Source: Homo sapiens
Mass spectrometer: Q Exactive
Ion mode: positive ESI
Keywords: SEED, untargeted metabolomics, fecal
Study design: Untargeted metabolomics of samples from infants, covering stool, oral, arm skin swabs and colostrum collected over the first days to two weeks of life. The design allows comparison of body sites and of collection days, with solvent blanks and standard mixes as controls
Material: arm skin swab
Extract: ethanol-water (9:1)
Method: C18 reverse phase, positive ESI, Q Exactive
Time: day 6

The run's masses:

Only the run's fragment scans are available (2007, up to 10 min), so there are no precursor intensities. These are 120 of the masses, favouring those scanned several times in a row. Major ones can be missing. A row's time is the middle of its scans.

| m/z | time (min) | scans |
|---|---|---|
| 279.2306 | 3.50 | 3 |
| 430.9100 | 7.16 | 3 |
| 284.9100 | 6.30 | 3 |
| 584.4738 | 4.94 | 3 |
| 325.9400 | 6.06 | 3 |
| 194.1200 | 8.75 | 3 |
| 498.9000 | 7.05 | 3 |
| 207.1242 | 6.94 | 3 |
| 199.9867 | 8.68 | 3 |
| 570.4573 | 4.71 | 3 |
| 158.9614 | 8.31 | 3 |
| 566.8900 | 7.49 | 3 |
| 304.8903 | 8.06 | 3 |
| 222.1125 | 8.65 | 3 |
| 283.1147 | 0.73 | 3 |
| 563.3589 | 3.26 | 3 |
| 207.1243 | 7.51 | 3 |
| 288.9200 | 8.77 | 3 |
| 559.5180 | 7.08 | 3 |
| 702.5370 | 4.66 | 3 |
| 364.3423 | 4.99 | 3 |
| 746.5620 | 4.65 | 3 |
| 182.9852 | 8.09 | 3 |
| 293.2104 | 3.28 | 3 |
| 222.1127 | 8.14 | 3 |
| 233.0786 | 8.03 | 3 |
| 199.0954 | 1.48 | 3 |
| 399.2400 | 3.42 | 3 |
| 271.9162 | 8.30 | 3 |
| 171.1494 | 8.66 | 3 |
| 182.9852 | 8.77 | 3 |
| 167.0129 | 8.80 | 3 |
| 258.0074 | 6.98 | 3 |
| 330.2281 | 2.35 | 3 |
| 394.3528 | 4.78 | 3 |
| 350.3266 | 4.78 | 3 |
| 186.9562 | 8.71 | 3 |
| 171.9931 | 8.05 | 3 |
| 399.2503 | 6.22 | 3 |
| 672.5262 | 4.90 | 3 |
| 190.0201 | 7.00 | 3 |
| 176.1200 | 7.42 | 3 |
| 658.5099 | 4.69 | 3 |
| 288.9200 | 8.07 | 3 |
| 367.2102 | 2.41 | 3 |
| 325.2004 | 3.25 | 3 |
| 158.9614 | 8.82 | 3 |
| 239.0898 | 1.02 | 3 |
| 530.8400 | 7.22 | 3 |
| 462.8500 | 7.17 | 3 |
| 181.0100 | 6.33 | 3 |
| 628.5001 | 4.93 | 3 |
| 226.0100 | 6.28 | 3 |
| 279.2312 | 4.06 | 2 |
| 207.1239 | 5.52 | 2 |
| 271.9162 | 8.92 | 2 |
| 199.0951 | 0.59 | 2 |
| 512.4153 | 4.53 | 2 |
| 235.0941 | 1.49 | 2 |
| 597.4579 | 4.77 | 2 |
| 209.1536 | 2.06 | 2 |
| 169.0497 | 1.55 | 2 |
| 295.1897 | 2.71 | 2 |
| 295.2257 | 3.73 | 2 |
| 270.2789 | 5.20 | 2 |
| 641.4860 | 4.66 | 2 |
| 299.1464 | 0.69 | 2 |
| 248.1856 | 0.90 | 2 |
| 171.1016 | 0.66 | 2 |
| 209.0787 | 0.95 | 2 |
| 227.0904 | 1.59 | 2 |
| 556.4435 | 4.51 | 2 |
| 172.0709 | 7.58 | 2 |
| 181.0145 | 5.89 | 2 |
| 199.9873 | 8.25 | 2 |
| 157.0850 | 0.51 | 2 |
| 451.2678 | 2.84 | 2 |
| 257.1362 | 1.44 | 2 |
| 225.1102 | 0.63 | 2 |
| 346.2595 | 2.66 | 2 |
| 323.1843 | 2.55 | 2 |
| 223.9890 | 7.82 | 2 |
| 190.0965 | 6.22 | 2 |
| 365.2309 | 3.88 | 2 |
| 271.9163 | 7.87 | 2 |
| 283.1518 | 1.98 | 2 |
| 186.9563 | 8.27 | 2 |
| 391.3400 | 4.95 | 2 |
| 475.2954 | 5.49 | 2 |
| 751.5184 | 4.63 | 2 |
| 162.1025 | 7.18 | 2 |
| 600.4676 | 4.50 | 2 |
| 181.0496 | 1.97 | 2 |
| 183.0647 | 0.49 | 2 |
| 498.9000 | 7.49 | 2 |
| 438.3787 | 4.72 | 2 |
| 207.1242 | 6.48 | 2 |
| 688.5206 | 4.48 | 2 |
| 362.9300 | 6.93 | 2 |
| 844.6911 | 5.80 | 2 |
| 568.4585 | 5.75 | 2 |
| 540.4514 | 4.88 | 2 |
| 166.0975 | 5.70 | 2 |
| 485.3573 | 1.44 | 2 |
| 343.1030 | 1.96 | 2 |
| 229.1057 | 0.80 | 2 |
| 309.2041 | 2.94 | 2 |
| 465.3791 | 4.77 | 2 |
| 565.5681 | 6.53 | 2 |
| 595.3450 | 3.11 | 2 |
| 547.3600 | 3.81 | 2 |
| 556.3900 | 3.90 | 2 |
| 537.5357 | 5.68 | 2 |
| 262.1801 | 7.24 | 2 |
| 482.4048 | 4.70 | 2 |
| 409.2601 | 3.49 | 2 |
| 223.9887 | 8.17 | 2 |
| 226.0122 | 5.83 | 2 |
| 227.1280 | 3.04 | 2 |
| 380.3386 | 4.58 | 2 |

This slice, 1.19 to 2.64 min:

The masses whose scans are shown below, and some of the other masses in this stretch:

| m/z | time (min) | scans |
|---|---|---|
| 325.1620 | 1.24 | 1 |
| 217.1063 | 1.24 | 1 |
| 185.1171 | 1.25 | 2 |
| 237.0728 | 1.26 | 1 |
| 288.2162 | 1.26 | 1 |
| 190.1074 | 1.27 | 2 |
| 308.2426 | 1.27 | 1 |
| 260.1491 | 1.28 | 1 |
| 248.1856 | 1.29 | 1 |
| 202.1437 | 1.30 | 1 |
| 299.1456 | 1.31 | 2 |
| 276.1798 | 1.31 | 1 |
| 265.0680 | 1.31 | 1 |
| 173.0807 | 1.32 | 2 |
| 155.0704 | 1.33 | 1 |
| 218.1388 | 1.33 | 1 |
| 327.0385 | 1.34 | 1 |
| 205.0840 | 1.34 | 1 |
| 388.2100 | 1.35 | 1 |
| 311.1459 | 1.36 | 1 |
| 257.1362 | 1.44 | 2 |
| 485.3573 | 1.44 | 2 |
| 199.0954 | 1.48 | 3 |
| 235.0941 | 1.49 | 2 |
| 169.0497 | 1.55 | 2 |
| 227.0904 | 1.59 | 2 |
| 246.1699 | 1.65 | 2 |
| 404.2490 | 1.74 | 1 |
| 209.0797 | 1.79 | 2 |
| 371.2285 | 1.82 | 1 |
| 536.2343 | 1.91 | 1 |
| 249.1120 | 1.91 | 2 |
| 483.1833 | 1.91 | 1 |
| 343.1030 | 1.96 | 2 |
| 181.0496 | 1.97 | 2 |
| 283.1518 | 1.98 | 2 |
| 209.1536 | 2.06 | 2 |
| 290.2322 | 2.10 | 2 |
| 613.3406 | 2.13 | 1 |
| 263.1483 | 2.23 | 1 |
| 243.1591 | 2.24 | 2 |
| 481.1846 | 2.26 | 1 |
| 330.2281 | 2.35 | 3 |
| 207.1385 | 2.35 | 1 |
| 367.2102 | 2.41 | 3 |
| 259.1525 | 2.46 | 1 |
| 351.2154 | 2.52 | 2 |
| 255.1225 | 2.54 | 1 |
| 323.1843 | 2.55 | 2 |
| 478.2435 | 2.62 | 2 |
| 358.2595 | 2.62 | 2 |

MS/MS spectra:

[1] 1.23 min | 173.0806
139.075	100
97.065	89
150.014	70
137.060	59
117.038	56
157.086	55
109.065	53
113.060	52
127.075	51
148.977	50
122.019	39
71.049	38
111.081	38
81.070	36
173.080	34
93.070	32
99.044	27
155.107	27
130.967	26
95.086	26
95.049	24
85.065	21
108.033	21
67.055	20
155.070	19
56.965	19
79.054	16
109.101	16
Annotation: Composition C8H13O4+; not identified further.
Peak assignments: 173.080 C8H13O4+ precursor; 155.070 C8H11O3+ (loss of H2O); 137.060 C8H9O2+ (loss of 2 H2O); 127.075 C7H11O2+ (loss of CH2O2); 113.060 C6H9O2+ (loss of C2H4O2); 111.081 C7H11O+ (loss of CH2O3); 109.065 C7H9O+ (loss of CH2O2 + H2O); 99.044 C5H7O2+ (loss of C3H6O2); 97.065 C6H9O+ (loss of C2H4O3); 95.086 C7H11+ (loss of CH2O4); 95.049 C6H7O+ (loss of C2H6O3); 93.070 C7H9+ (loss of CH4O4); 85.065 C5H9O+ (loss of C3H4O3); 81.070 C6H9+ (loss of C2H4O4); 79.054 C6H7+ (loss of C2H6O4); 71.049 C4H7O+; 67.055 C5H7+

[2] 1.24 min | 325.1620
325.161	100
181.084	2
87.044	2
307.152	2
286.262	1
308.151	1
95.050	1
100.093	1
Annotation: Tentative composition C15H26NaO6+.
Peak assignments: 325.161 C15H26NaO6+ precursor; 307.152 C15H24NaO5+ (loss of H2O); 181.084 C8H14NaO3+; 95.050 C6H7O+; 87.044 C4H7O2+

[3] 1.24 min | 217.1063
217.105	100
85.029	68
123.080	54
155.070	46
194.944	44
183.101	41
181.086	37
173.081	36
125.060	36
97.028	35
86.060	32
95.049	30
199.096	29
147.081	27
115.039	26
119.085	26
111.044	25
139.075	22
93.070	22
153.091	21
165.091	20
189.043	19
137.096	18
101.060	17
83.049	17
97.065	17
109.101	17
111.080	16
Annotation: Precursor loses H2O to 199.096, 2 H2O to 181.086, CH2O2 + H2O to 153.091. Low-mass fragments fit 119.085 C9H11+, 115.039 C5H7O3+, 111.044 C6H7O2+, 109.101 C8H13+, 93.070 C7H9+, 86.060 C4H8NO+, 85.029 C4H5O2+. No confident formula. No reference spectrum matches.

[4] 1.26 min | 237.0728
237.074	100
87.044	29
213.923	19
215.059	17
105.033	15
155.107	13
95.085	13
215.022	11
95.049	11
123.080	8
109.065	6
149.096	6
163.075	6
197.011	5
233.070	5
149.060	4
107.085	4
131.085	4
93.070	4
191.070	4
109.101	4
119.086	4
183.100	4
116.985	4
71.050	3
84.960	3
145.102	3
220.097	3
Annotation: C10H14NaO5+; most likely C10H14O5 as [M+Na]+. No structure assigned.
Peak assignments: 237.074 C10H14NaO5+ precursor; 163.075 C10H11O2+; 149.060 C9H9O2+; 123.080 C8H11O+; 119.086 C9H11+; 109.101 C8H13+; 109.065 C7H9O+; 107.085 C8H11+; 105.033 C7H5O+; 95.085 C7H11+; 95.049 C6H7O+; 93.070 C7H9+; 87.044 C4H7O2+; 71.050 C4H7O+

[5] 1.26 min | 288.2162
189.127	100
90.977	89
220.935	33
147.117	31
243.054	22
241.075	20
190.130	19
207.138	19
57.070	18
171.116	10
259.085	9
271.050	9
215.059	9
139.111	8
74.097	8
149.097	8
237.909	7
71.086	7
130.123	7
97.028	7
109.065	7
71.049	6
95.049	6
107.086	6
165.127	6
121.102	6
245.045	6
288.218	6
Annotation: Tentative composition C15H30NO4+. This scan alone may not settle the call.

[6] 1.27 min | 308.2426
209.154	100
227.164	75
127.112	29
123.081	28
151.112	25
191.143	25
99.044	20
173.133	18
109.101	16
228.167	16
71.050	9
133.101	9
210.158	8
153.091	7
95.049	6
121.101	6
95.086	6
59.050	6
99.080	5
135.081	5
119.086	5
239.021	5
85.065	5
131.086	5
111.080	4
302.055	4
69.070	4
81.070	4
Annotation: C15H34NO5+; most likely C15H30O5 as [M+NH4]+. No structure assigned.
Peak assignments: 227.164 C13H23O3+; 209.154 C13H21O2+; 191.143 C13H19O+; 153.091 C9H13O2+; 151.112 C10H15O+; 135.081 C9H11O+; 133.101 C10H13+; 131.086 C10H11+; 127.112 C8H15O+; 123.081 C8H11O+; 121.101 C9H13+; 119.086 C9H11+; 111.080 C7H11O+; 109.101 C8H13+; 99.080 C6H11O+; 99.044 C5H7O2+; 95.086 C7H11+; 95.049 C6H7O+; 85.065 C5H9O+; 71.050 C4H7O+; 59.050 C3H7O+

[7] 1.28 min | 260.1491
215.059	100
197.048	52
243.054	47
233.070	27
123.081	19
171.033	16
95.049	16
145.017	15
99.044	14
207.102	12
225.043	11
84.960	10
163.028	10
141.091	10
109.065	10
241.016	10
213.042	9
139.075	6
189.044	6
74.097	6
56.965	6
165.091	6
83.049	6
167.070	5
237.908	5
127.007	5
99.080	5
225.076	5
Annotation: Tentative composition C12H22NO5+. This scan alone may not settle the call. Much of the strong signal is not assigned to this ion.

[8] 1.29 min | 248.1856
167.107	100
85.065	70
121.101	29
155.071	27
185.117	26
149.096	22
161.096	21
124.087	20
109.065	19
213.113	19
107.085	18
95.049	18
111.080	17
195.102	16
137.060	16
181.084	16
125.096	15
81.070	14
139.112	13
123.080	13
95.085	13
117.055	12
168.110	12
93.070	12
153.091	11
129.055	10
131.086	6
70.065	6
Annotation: C12H26NO4+; most likely C12H22O4 as [M+NH4]+. No structure assigned.
Peak assignments: 185.117 C10H17O3+; 167.107 C10H15O2+; 153.091 C9H13O2+; 149.096 C10H13O+; 139.112 C9H15O+; 131.086 C10H11+; 129.055 C6H9O3+; 125.096 C8H13O+; 123.080 C8H11O+; 121.101 C9H13+; 117.055 C5H9O3+; 111.080 C7H11O+; 109.065 C7H9O+; 107.085 C8H11+; 95.085 C7H11+; 95.049 C6H7O+; 93.070 C7H9+; 85.065 C5H9O+; 81.070 C6H9+

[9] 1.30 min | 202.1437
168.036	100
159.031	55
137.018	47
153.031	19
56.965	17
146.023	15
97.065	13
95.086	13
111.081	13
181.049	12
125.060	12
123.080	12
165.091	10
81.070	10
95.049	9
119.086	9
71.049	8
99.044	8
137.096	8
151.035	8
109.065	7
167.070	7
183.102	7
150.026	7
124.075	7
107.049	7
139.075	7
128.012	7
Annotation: C10H20NO3+; most likely C10H16O3 as [M+NH4]+. No structure assigned. Much of the strong signal is not assigned to this ion.

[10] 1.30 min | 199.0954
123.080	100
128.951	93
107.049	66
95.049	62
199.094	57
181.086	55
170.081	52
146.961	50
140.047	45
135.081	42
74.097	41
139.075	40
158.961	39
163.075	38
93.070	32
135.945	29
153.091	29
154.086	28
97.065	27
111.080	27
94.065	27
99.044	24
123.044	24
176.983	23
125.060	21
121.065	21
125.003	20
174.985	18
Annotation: Precursor loses H2O to 181.086, 2 H2O to 163.075, C2H4O2 to 139.075, CH2O2 + H2O to 135.081. Low-mass fragments fit 121.065 C8H9O+, 94.065 C6H8N+, 93.070 C7H9+. No confident formula. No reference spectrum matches.

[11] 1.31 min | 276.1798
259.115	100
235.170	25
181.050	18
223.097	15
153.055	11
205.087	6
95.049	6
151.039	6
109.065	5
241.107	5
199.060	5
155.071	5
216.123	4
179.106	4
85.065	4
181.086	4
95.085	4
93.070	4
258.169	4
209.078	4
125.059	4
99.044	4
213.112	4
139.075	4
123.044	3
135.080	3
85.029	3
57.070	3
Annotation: Tentative composition C13H26NO5+. This ion alone may not settle the call. Much of the strong signal is not assigned to this ion.

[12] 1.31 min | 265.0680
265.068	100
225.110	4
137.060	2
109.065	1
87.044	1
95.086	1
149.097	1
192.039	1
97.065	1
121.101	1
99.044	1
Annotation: C11H14NaO6+; most likely C11H14O6 as [M+Na]+. No structure assigned. This ion alone may not settle the call.
Peak assignments: 265.068 C11H14NaO6+ precursor; 192.039 C8H9NaO4+•; 137.060 C8H9O2+; 109.065 C7H9O+; 99.044 C5H7O2+; 97.065 C6H9O+; 95.086 C7H11+; 87.044 C4H7O2+

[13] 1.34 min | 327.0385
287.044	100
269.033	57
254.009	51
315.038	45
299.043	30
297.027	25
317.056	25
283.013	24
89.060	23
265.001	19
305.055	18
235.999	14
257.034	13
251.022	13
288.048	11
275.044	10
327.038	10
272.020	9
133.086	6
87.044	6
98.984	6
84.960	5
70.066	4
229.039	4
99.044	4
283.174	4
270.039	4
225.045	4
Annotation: Precursor loses CO to 299.043, CH2O to 297.027. Low-mass fragments fit 89.060 C4H9O2+, 87.044 C4H7O2+. Commonly read as 89.060 (polyethylene glycol unit), though other structures fit. No confident formula. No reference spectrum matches.

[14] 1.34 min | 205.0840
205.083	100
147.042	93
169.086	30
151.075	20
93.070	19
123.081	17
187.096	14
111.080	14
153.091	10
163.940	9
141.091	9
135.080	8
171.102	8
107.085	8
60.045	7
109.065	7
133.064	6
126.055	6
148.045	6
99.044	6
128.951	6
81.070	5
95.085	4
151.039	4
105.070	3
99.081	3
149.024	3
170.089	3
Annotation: Tentative composition C10H14NaO3+.
Peak assignments: 205.083 C10H14NaO3+ precursor; 169.086 C9H13O3+ (loss of CHNa); 153.091 C9H13O2+ (loss of CHNaO); 151.075 C9H11O2+ (loss of CH3NaO); 147.042 C7H8NaO2+ (loss of C3H6O); 141.091 C8H13O2+ (loss of C2HNaO); 135.080 C9H11O+ (loss of CH3NaO2); 133.064 C9H9O+; 123.081 C8H11O+ (loss of C2H3NaO2); 111.080 C7H11O+ (loss of C3H3NaO2); 109.065 C7H9O+ (loss of C3H5NaO2); 107.085 C8H11+ (loss of C2H3NaO3); 99.044 C5H7O2+; 93.070 C7H9+; 81.070 C6H9+
Possible structures for C10H14O3 [M+Na]+ (probability): 2,2,6-trimethyl-7,7a-dihydro-3aH-1,3-benzodioxol-4-one, CC1=CC(=O)C2OC(C)(C)OC2C1: 0.05; 2,2-dimethyl-4,4a,8,8a-tetrahydro-1,3-benzodioxin-5-one, CC1(C)OCC2C(=O)C=CCC2O1: 0.04; 2,2,3a-trimethyl-4,7a-dihydro-1,3-benzodioxol-5-one, CC1(C)OC2C=CC(=O)CC2(C)O1: 0.03; none of these: 0.88

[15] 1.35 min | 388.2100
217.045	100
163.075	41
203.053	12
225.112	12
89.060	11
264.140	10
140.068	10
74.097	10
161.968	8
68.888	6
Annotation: Tentative composition C22H30NO5+. This scan alone may not settle the call.

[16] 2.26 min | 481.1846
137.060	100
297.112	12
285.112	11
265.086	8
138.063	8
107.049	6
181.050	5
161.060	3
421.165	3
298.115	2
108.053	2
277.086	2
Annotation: C27H29O8+; most likely C27H28O8 as [M+H]+. No structure assigned.
Peak assignments: 297.112 C18H17O4+; 285.112 C17H17O4+; 265.086 C17H13O3+; 181.050 C9H9O4+; 137.060 C8H9O2+; 107.049 C7H7O+

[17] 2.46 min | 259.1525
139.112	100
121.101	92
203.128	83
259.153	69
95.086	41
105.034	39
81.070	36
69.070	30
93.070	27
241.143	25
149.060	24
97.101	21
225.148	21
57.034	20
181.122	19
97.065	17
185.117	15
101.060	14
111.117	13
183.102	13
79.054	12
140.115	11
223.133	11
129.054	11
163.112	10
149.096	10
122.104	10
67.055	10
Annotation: C13H23O5+; most likely C13H22O5 as [M+H]+. No structure assigned.
Peak assignments: 259.153 C13H23O5+ precursor; 241.143 C13H21O4+ (loss of H2O); 223.133 C13H19O3+ (loss of 2 H2O); 203.128 C10H19O4+ (loss of C3H4O); 185.117 C10H17O3+ (loss of C3H6O2); 183.102 C10H15O3+ (loss of C3H8O2); 181.122 C11H17O2+ (loss of C2H6O3); 163.112 C11H15O+; 149.096 C10H13O+; 139.112 C9H15O+; 129.054 C6H9O3+; 121.101 C9H13+; 111.117 C8H15+; 105.034 C7H5O+; 101.060 C5H9O2+; 97.101 C7H13+; 97.065 C6H9O+; 95.086 C7H11+; 93.070 C7H9+; 81.070 C6H9+; 79.054 C6H7+; 69.070 C5H9+; 67.055 C5H7+; 57.034 C3H5O+
Possible structures for C13H22O5 [M+H]+ (probability): 10-(oxiran-2-ylmethoxy)-10-oxodecanoic acid, O=C(O)CCCCCCCCC(=O)OCC1CO1: 0.09; O=C1CCCCCCCCC(=O)OCC(O)CO1 (in silico): 0.03; none of these: 0.88

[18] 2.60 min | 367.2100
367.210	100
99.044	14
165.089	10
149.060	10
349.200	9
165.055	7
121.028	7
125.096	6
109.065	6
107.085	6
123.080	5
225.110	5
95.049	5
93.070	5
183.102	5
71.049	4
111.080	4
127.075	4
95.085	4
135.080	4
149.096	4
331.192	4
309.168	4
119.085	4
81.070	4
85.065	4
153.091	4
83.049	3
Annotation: C20H31O6+; most likely C20H30O6 as [M+H]+. No structure assigned.
Peak assignments: 367.210 C20H31O6+ precursor; 349.200 C20H29O5+ (loss of H2O); 331.192 C20H27O4+ (loss of 2 H2O); 183.102 C10H15O3+; 165.055 C9H9O3+; 153.091 C9H13O2+; 149.096 C10H13O+; 149.060 C9H9O2+; 135.080 C9H11O+; 127.075 C7H11O2+; 125.096 C8H13O+; 123.080 C8H11O+; 121.028 C7H5O2+; 119.085 C9H11+; 111.080 C7H11O+; 109.065 C7H9O+; 107.085 C8H11+; 99.044 C5H7O2+; 95.085 C7H11+; 95.049 C6H7O+; 93.070 C7H9+; 85.065 C5H9O+; 83.049 C5H7O+; 81.070 C6H9+; 71.049 C4H7O+

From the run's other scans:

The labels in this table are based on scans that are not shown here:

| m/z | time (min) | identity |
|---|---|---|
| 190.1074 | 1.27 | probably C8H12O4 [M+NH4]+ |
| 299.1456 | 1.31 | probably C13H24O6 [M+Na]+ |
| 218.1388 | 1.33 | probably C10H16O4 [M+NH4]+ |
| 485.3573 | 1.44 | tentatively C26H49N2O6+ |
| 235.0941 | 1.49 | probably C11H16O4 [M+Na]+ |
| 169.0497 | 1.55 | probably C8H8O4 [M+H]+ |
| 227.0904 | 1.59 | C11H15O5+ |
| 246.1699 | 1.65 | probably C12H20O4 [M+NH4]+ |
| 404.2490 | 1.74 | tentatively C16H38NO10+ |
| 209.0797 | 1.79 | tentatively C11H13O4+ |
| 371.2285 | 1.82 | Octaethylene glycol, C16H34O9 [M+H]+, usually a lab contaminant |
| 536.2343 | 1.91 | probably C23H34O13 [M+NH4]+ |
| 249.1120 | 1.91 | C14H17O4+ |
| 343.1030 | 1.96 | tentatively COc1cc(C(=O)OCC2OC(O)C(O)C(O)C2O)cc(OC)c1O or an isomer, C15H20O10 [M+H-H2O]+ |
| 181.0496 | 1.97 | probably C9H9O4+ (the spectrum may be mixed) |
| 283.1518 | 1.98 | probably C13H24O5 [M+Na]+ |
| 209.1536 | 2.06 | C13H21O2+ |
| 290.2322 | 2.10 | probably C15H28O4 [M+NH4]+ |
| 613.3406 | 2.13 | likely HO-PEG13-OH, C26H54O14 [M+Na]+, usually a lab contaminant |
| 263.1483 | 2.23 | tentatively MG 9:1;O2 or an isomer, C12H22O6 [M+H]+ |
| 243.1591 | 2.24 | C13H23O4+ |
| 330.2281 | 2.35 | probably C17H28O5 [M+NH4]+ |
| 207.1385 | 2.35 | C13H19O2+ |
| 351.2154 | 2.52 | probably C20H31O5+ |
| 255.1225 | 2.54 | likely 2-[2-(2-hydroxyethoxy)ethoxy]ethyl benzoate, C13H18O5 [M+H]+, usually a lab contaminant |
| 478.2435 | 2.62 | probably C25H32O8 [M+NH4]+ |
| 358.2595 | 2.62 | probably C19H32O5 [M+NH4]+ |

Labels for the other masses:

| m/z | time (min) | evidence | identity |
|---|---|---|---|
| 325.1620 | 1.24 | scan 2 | tentatively C15H26NaO6+ |
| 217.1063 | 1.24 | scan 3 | unlabelled |
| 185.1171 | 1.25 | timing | probably [M+H]+ of the molecule that gives 202.1437 (C10H16O3) |
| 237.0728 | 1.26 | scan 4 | probably C10H14O5 [M+Na]+ |
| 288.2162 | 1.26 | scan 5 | tentatively C15H30NO4+ |
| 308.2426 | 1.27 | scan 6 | probably C15H30O5 [M+NH4]+ |
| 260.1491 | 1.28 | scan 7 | tentatively C12H22NO5+ (the spectrum may be mixed) |
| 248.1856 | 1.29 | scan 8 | probably C12H22O4 [M+NH4]+ |
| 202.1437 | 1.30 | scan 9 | probably C10H16O3 [M+NH4]+ (the spectrum may be mixed) |
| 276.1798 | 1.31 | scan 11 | tentatively C13H26NO5+ (the spectrum may be mixed) |
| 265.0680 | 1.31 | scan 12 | probably C11H14O6 [M+Na]+ |
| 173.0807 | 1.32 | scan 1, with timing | probably [M+H]+ of the molecule that gives 190.1074 (C8H12O4) |
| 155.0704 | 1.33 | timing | probably [M+H-H2O]+ of the molecule that gives 190.1074 (C8H12O4) |
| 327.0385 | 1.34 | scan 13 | unlabelled |
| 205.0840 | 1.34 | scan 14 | tentatively C10H14NaO3+ |
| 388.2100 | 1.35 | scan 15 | tentatively C22H30NO5+ |
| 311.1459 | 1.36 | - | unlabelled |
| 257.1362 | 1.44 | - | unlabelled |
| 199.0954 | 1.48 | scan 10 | unlabelled |
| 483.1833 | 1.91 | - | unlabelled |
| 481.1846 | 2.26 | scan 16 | probably C27H28O8 [M+H]+ |
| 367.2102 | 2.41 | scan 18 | probably C20H30O6 [M+H]+ |
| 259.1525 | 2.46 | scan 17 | probably C13H22O5 [M+H]+ |
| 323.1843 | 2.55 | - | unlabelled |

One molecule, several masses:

- At 1.27 min, 3 masses probably come from one molecule, C8H12O4: 190.1074 [M+NH4]+, 173.0807 [M+H]+ and 155.0704 [M+H-H2O]+.
- At 1.30 min, 2 masses probably come from one molecule, C10H16O3: 202.1437 [M+NH4]+ and 185.1171 [M+H]+.